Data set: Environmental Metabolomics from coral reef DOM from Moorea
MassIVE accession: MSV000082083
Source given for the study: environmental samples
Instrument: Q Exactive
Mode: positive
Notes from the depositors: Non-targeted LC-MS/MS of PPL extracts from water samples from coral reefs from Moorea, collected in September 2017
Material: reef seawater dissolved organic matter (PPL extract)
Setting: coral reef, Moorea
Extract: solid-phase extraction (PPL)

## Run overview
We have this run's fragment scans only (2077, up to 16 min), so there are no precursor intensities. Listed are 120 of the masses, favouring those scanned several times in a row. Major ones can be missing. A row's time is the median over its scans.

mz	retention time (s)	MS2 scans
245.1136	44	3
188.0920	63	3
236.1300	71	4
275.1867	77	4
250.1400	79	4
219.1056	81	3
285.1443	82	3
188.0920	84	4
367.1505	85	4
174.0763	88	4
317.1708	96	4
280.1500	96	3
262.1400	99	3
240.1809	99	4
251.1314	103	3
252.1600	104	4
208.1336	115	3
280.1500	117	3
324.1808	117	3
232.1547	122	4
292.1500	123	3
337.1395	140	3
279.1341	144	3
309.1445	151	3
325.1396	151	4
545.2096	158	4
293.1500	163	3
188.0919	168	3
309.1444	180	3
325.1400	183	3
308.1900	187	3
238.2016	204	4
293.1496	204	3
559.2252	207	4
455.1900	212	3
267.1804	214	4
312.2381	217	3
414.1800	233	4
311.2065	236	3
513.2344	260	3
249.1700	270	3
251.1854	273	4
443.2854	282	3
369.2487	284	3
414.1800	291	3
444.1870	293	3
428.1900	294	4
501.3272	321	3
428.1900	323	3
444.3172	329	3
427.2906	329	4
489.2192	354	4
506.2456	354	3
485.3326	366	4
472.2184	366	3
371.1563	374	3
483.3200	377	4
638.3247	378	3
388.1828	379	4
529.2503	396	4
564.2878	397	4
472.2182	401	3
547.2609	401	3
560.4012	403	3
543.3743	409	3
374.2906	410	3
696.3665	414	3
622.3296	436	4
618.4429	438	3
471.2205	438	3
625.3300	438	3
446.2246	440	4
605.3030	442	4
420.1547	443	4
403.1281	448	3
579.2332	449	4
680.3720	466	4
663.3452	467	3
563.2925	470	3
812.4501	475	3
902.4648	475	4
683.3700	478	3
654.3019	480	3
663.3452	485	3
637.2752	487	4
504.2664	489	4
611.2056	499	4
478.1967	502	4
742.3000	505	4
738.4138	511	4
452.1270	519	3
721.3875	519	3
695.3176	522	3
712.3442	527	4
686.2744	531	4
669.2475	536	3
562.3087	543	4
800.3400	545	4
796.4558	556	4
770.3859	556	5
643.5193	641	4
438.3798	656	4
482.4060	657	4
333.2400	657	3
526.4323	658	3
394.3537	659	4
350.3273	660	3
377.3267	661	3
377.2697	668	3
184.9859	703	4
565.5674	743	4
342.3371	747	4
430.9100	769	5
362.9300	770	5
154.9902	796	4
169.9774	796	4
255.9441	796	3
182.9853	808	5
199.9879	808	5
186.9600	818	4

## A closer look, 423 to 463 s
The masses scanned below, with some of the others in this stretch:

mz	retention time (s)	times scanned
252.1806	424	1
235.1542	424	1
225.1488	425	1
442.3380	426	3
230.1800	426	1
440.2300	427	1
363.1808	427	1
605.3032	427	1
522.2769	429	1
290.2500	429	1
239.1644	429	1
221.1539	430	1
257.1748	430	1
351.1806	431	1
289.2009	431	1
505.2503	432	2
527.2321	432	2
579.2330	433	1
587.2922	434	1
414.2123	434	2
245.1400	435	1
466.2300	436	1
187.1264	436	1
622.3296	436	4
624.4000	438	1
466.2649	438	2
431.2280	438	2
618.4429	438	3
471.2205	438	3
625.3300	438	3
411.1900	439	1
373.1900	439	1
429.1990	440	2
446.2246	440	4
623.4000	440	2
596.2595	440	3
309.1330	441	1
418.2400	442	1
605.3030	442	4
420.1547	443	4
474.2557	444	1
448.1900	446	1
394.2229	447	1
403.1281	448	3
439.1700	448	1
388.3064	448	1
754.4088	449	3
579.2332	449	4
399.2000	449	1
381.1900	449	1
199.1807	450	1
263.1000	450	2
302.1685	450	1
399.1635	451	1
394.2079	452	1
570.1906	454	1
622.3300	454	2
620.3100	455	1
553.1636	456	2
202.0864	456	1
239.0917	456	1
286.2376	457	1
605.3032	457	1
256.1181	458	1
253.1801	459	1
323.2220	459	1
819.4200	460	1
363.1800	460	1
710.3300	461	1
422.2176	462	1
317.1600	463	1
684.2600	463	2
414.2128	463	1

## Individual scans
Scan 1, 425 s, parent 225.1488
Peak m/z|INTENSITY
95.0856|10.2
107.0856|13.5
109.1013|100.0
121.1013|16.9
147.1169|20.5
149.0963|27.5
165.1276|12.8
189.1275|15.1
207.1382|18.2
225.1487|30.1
Fragment formulas: 149.0963 C10H13O+, 109.1013 C8H13+. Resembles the [M+H]+ spectrum of 7-methylidene-10-oxo-4-propan-2-ylundec-5-enoic acid (C=C(C=CC(CCC(=O)O)C(C)C)CCC(C)=O, m/z 253.1798); the precursor differs by -C2H4. Likely C13H20O3, observed as [M+H]+. The scaffold is a hypothesis.

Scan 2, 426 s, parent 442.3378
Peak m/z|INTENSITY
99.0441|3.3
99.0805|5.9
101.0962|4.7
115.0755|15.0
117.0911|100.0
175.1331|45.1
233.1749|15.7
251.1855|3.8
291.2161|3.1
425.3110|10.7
Fragment formulas: 175.1331 C9H19O3+, 117.0911 C6H13O2+. Likely PPG (7), CC(O)COC(C)COC(C)COC(C)COC(C)COC(C)COC(C)CO (C21H44O8, [M+NH4]+). Confidence 0.75. Likely class: Organooxygen compounds.
Structure candidates for C21H44O8 [M+NH4]+, most likely first: PPG (7), CC(O)COC(C)COC(C)COC(C)COC(C)COC(C)COC(C)CO 0.75; CC(O)COCC(C)OCC(C)OCC(C)OCC(C)OCC(C)OCC(C)O 0.04; not listed 0.21

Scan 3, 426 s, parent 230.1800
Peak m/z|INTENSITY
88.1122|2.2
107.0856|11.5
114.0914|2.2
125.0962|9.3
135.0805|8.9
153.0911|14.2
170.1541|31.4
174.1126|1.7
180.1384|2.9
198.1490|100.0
No annotation.

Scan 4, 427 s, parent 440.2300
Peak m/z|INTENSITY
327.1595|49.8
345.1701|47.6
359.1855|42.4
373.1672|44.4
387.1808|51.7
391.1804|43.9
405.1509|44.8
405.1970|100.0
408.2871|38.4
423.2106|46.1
Assigned product ions: 387.1808 C22H27O6+, 327.1595 C20H23O4+. Ion C22H34NO8+, likely [M+NH4]+ of C22H30O8; structure open. Confidence 0.94.

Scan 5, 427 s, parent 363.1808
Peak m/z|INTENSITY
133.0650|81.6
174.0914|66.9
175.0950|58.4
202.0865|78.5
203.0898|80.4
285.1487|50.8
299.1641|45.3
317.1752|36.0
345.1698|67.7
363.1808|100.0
Fragment formulas: 345.1698 C20H25O5+, 285.1487 C18H21O3+, 133.0650 C9H9O+. Ion C20H27O6+, likely [M+H]+ of C20H26O6; structure open. Confidence 0.72.

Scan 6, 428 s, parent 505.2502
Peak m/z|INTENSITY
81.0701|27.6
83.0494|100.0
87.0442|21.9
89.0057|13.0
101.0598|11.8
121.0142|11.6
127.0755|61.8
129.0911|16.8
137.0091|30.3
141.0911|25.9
Fragments with one fitting formula: 141.0911 C8H13O2+, 127.0755 C7H11O2+, 87.0442 C4H7O2+, 83.0494 C5H7O+, 81.0701 C6H9+.

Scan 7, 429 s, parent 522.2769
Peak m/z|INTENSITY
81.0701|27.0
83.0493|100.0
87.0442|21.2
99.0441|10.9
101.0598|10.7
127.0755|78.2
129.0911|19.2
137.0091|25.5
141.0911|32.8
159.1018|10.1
Fragments with one fitting formula: 141.0911 C8H13O2+, 127.0755 C7H11O2+, 87.0442 C4H7O2+, 83.0493 C5H7O+, 81.0701 C6H9+.

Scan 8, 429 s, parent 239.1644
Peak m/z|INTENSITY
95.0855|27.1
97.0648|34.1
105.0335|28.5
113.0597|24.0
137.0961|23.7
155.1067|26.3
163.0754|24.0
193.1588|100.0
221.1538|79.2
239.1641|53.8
Assigned product ions: 221.1538 C14H21O2+, 193.1588 C13H21O+, 97.0648 C6H9O+. The ion is C14H23O3+. Confidence 1.00.

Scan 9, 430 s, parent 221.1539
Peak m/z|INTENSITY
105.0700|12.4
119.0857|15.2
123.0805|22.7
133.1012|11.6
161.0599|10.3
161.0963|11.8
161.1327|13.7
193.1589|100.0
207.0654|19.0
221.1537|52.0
Assigned ions: 193.1589 C13H21O+, 161.1327 C12H17+, 123.0805 C8H11O+, 119.0857 C9H11+. The ion is C14H21O2+. Confidence 1.00.

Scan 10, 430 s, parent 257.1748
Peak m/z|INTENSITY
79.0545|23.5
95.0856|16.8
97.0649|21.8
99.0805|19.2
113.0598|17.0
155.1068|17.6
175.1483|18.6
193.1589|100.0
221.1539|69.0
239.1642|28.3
Fragments: 239.1642 C14H23O3+, 221.1539 C14H21O2+, 193.1589 C13H21O+. The ion is C14H25O4+. Confidence 1.00.

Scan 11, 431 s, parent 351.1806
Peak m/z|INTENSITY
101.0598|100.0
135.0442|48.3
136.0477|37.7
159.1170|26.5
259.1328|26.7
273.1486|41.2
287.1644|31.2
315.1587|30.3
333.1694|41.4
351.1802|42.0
Assigned ions: 135.0442 C8H7O2+, 101.0598 C5H9O2+. The ion is C19H27O6+. Confidence 0.99.

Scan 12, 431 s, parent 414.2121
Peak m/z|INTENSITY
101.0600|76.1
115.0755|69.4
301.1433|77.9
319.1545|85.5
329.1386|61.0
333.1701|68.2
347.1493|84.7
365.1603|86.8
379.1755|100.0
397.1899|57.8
Assigned product ions: 379.1755 C20H27O7+, 365.1603 C19H25O7+. Ion C20H32NO8+, likely [M+NH4]+ of C20H28O8; structure open. Confidence 0.95.

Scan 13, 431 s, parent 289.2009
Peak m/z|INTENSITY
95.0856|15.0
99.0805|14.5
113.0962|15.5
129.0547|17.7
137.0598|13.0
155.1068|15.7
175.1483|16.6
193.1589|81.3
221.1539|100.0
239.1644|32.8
Ion C15H29O5+, likely [M+H]+ of C15H28O5; structure open. Confidence 1.00.

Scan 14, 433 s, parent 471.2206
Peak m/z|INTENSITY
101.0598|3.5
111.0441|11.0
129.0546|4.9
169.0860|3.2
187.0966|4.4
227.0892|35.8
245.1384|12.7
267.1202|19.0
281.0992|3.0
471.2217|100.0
Peaks explained: 267.1202 C12H20NaO5+, 245.1384 C12H21O5+, 227.0892 C9H16NaO5+, 187.0966 C9H15O4+, 129.0546 C6H9O3+, 111.0441 C6H7O2+. Ion C21H36NaO10+, likely [M+Na]+ of C21H36O10; structure open. Confidence 0.98.

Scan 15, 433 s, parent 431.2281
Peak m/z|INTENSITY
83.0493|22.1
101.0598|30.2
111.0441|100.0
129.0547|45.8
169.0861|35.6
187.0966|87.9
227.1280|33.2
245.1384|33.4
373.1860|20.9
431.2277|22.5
The ion is C21H35O9+. Confidence 0.92.

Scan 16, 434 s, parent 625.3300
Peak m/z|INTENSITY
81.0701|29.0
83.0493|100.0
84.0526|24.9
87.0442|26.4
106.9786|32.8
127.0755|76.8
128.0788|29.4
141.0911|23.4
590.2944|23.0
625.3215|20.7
Fragments with one fitting formula: 141.0911 C8H13O2+, 127.0755 C7H11O2+, 87.0442 C4H7O2+, 83.0493 C5H7O+, 81.0701 C6H9+.

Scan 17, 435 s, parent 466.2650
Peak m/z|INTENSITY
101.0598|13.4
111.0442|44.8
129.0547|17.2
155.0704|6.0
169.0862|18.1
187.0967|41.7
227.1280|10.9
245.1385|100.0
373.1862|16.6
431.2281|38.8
Elutes with scan 14, and together they fit one molecule, C21H36O10, as [M+Na]+ there and [M+NH4]+ here. That would make the ion C21H40NO10+.

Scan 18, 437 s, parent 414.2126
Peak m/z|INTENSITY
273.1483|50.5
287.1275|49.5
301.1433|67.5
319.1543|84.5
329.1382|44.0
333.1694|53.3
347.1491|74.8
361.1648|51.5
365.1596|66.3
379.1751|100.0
Assigned ions: 379.1751 C20H27O7+, 365.1596 C19H25O7+, 347.1491 C19H23O6+, 333.1694 C19H25O5+, 319.1543 C18H23O5+, 301.1433 C18H21O4+. Ion C20H32NO8+, likely [M+NH4]+ of C20H28O8; structure open. Confidence 0.94.

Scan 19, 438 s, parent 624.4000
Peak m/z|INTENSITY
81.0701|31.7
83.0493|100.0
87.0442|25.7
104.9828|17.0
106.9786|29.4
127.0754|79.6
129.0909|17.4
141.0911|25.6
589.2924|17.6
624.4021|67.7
Fragments with one fitting formula: 141.0911 C8H13O2+, 127.0754 C7H11O2+, 87.0442 C4H7O2+, 83.0493 C5H7O+, 81.0701 C6H9+.

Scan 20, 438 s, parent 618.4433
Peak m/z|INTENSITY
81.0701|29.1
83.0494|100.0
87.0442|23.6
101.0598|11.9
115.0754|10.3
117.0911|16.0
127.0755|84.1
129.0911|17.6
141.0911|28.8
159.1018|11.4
Fragment formulas: 127.0755 C7H11O2+, 83.0494 C5H7O+. Ion C29H64NO12+, likely [M+NH4]+ of C29H60O12; structure open. Confidence 0.95.

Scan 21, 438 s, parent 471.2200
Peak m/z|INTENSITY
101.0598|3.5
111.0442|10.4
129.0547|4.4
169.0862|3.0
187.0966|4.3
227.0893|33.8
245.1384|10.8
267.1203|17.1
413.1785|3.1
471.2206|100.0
Fragment formulas: 267.1203 C12H20NaO5+, 245.1384 C12H21O5+, 227.0893 C9H16NaO5+, 111.0442 C6H7O2+. Ion C21H36NaO10+, likely [M+Na]+ of C21H36O10; structure open. Confidence 0.99.

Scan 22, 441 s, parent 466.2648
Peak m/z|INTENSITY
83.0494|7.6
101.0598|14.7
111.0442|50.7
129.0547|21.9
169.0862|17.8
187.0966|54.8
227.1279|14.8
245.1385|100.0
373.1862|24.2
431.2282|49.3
Elutes with scan 14, and together they fit one molecule, C21H36O10, as [M+Na]+ there and [M+NH4]+ here. The ion is then C21H40NO10+.

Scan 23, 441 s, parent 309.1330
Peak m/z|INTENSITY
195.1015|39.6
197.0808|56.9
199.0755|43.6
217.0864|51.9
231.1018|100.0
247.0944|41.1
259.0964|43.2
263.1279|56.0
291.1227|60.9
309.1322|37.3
Ion C16H21O6+, likely [M+H]+ of C16H20O6; structure open. Confidence 0.96. Likely class: Prenol lipids.

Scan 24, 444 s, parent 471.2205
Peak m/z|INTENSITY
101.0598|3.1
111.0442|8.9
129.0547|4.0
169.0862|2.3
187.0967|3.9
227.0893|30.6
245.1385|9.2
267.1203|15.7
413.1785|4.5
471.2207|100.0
Peaks explained: 267.1203 C12H20NaO5+, 245.1385 C12H21O5+, 227.0893 C9H16NaO5+, 111.0442 C6H7O2+. Ion C21H36NaO10+, likely [M+Na]+ of C21H36O10; structure open. Confidence 0.99.

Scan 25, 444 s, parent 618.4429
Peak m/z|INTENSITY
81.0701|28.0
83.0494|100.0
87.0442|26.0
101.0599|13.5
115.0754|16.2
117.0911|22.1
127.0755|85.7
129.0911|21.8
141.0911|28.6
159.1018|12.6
Fragments: 141.0911 C8H13O2+, 127.0755 C7H11O2+, 83.0494 C5H7O+, 81.0701 C6H9+. Ion C29H64NO12+, likely [M+NH4]+ of C29H60O12; structure open. Confidence 0.95.

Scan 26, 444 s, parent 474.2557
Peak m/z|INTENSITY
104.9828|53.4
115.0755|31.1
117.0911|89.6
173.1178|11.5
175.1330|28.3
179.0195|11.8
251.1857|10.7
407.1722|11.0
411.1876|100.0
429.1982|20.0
Precursor loses C2H7N to 429.1982. Fragments with one fitting formula: 173.1178 C9H17O3+, 117.0911 C6H13O2+, 115.0755 C6H11O2+.

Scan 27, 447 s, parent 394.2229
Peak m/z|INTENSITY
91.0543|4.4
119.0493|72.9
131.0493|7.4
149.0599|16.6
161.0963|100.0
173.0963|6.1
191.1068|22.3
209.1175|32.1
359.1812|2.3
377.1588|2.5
Peaks explained: 209.1175 C12H17O3+, 161.0963 C11H13O+, 119.0493 C8H7O+. Ion C21H32NO6+, likely [M+NH4]+ of C21H28O6; structure open. Confidence 0.98. Likely class: Benzene and substituted derivatives.
Structure candidates for C21H28O6 [M+NH4]+, most likely first: Bisphenol A bis(2,3-dihydroxypropyl) ether, CC(C)(c1ccc(OCC(O)CO)cc1)c1ccc(OCC(O)CO)cc1 0.33; CC(C)(c1ccccc1OCC(O)CO)c1ccccc1OCC(O)CO 0.04; not listed 0.63

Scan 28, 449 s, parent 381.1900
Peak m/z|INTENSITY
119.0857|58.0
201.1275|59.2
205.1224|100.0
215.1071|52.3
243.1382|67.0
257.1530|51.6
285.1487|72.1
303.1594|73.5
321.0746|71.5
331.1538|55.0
Fragment formulas: 303.1594 C18H23O4+, 285.1487 C18H21O3+, 243.1382 C16H19O2+, 205.1224 C13H17O2+. Ion C20H29O7+, likely [M+H]+ of C20H28O7; structure open. Confidence 0.93.

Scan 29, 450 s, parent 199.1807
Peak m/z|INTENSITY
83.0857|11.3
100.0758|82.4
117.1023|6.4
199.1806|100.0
Peaks explained: 100.0758 C5H10NO+, 83.0857 C6H11+. Ion C11H23N2O+, likely [M+H]+ of C11H22N2O; structure open. Confidence 0.93.
Structure candidates for C11H22N2O [M+H]+, most likely first: O=CNCCCCNC1CCCCC1 (in silico) 0.10; 5-(cyclohexylamino)pentanamide, NC(=O)CCCCNC1CCCCC1 0.04; N-[3-(cyclohexylamino)propyl]acetamide, CC(=O)NCCCNC1CCCCC1 (in silico) 0.04; not listed 0.82

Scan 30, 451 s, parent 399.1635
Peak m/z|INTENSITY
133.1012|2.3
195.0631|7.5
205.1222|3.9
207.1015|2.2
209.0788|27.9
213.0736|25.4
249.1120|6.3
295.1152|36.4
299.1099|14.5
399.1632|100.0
Assigned product ions: 299.1099 C12H20NaO7+, 295.1152 C13H20NaO6+, 249.1120 C14H17O4+, 213.0736 C8H14NaO5+, 209.0788 C9H14NaO4+, 195.0631 C8H12NaO4+. Ion C17H28NaO9+, likely [M+Na]+ of C17H28O9; structure open. Confidence 0.96. Likely class: Carboxylic acids and derivatives.
Structure candidates for C17H28O9 [M+Na]+, most likely first: COC(=O)CC(C)OC(=O)CC(C)OC(=O)CC(C)OC(=O)CC(C)O (in silico) 0.15; not listed 0.85

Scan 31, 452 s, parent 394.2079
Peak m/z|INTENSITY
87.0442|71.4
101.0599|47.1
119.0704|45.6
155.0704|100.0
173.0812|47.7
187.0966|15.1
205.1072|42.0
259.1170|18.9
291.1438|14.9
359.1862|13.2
Elutes with scan 30, and the two masses fit one molecule, C17H28O9, as [M+Na]+ there and [M+NH4]+ here. The ion is then C17H32NO9+.

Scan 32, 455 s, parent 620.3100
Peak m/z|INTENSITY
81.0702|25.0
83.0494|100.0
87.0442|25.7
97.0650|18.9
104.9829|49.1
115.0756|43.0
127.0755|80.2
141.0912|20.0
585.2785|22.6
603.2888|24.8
Fragments with one fitting formula: 127.0755 C7H11O2+, 115.0756 C6H11O2+, 87.0442 C4H7O2+, 83.0494 C5H7O+, 81.0702 C6H9+.

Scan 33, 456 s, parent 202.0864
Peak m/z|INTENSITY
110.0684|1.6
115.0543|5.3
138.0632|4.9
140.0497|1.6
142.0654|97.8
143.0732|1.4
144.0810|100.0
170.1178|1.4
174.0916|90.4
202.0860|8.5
The ion is C12H12NO2+. Confidence 0.99.

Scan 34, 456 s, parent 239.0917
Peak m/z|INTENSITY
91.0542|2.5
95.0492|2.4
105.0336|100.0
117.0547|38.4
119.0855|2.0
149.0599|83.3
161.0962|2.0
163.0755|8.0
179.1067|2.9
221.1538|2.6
Fragment formulas: 163.0755 C10H11O2+, 149.0599 C9H9O2+, 117.0547 C5H9O3+, 105.0336 C7H5O+. Ion C12H15O5+, likely [M+H]+ of C12H14O5; structure open. Confidence 0.99. Likely class: Benzene and substituted derivatives.

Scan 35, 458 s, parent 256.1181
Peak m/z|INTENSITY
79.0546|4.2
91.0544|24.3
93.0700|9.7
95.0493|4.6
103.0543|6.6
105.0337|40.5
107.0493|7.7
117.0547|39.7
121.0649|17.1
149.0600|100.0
Comes out with scan 34, and the two masses fit one molecule, C12H14O5, as [M+H]+ there and [M+NH4]+ here. That would make the ion C12H18NO5+.

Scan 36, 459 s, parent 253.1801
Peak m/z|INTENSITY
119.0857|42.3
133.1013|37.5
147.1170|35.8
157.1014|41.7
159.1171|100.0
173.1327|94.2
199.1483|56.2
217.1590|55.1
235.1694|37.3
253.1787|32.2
Assigned product ions: 217.1590 C15H21O+, 199.1483 C15H19+, 173.1327 C13H17+, 159.1171 C12H15+. Ion C15H25O3+, likely [M+H]+ of C15H24O3; structure open. Confidence 0.84.

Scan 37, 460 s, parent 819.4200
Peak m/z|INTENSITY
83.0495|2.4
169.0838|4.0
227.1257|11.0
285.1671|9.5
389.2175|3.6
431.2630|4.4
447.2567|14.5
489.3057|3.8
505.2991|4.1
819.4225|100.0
Fragments with one fitting formula: 83.0495 C5H7O+.

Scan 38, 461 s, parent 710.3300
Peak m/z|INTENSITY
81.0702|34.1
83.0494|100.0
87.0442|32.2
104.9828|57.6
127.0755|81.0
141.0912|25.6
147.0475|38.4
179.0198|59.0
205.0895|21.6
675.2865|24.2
Ranked ion formulas (unconfirmed): C38H52N3O6S2+, score 0.30. Fragments with one fitting formula: 141.0912 C8H13O2+, 127.0755 C7H11O2+, 87.0442 C4H7O2+, 83.0494 C5H7O+, 81.0702 C6H9+.

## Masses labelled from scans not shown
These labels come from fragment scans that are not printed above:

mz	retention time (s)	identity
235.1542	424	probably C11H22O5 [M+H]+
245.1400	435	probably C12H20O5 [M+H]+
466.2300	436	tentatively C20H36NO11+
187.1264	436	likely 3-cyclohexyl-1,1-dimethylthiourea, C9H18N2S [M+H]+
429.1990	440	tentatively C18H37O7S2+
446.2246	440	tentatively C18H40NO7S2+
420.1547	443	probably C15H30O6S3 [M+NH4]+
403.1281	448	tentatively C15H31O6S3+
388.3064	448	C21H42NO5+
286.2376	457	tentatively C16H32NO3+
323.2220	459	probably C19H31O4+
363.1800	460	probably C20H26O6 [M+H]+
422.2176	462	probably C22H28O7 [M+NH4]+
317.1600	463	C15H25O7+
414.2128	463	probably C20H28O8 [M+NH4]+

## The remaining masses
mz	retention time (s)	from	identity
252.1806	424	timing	probably [M+NH4]+ of the molecule that gives 235.1542 (C11H22O5)
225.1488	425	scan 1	probably C13H20O3 [M+H]+
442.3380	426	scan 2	likely PPG (7), C21H44O8 [M+NH4]+, usually a lab contaminant
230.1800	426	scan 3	no label
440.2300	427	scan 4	probably C22H30O8 [M+NH4]+
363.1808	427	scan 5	probably C20H26O6 [M+H]+
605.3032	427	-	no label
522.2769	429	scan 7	no label
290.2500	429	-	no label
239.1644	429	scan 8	C14H23O3+
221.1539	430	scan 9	C14H21O2+
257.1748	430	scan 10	C14H25O4+
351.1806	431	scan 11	C19H27O6+
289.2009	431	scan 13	probably C15H28O5 [M+H]+
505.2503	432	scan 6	no label
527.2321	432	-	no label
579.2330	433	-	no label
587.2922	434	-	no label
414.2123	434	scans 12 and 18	probably C20H28O8 [M+NH4]+
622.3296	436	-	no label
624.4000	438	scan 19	no label
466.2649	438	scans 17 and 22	probably C21H36O10 [M+NH4]+
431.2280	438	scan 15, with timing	probably [M+H-H2O]+ of the molecule that gives 466.2649 (C21H36O10)
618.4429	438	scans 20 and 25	probably C29H60O12 [M+NH4]+
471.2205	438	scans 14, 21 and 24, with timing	probably [M+Na]+ of the molecule that gives 466.2649 (C21H36O10)
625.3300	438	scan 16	no label
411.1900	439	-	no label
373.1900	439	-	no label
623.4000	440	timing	probably [M+Na]+ of the molecule that gives 618.4429 (C29H60O12)
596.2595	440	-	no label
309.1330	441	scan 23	probably C16H20O6 [M+H]+
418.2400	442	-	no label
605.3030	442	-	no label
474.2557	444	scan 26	no label
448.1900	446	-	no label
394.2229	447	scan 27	probably C21H28O6 [M+NH4]+
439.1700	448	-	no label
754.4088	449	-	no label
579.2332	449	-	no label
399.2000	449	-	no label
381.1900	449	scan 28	probably C20H28O7 [M+H]+
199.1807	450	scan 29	probably C11H22N2O [M+H]+
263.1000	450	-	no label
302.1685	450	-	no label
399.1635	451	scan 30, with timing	probably [M+Na]+ of the molecule that gives 394.2079 (C17H28O9)
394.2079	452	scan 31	probably C17H28O9 [M+NH4]+
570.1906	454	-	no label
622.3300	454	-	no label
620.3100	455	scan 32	no label
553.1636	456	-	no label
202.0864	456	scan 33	C12H12NO2+
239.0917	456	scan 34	probably C12H14O5 [M+H]+
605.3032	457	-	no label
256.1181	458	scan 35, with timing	probably [M+NH4]+ of the molecule that gives 239.0917 (C12H14O5)
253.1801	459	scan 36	probably C15H24O3 [M+H]+
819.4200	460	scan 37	no label
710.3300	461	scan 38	no label
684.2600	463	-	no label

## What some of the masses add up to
- At 424 s, 2 masses probably come from one molecule, C11H22O5: 235.1542 [M+H]+ and 252.1806 [M+NH4]+.
- At 438 s, 3 masses probably come from one molecule, C21H36O10: 466.2649 [M+NH4]+, 471.2205 [M+Na]+ and 431.2280 [M+H-H2O]+.
- At 438 s, 2 masses probably come from one molecule, C29H60O12: 618.4429 [M+NH4]+ and 623.4000 [M+Na]+.
- At 452 s, 2 masses probably come from one molecule, C17H28O9: 394.2079 [M+NH4]+ and 399.1635 [M+Na]+.
- At 456 s, 2 masses probably come from one molecule, C12H14O5: 239.0917 [M+H]+ and 256.1181 [M+NH4]+.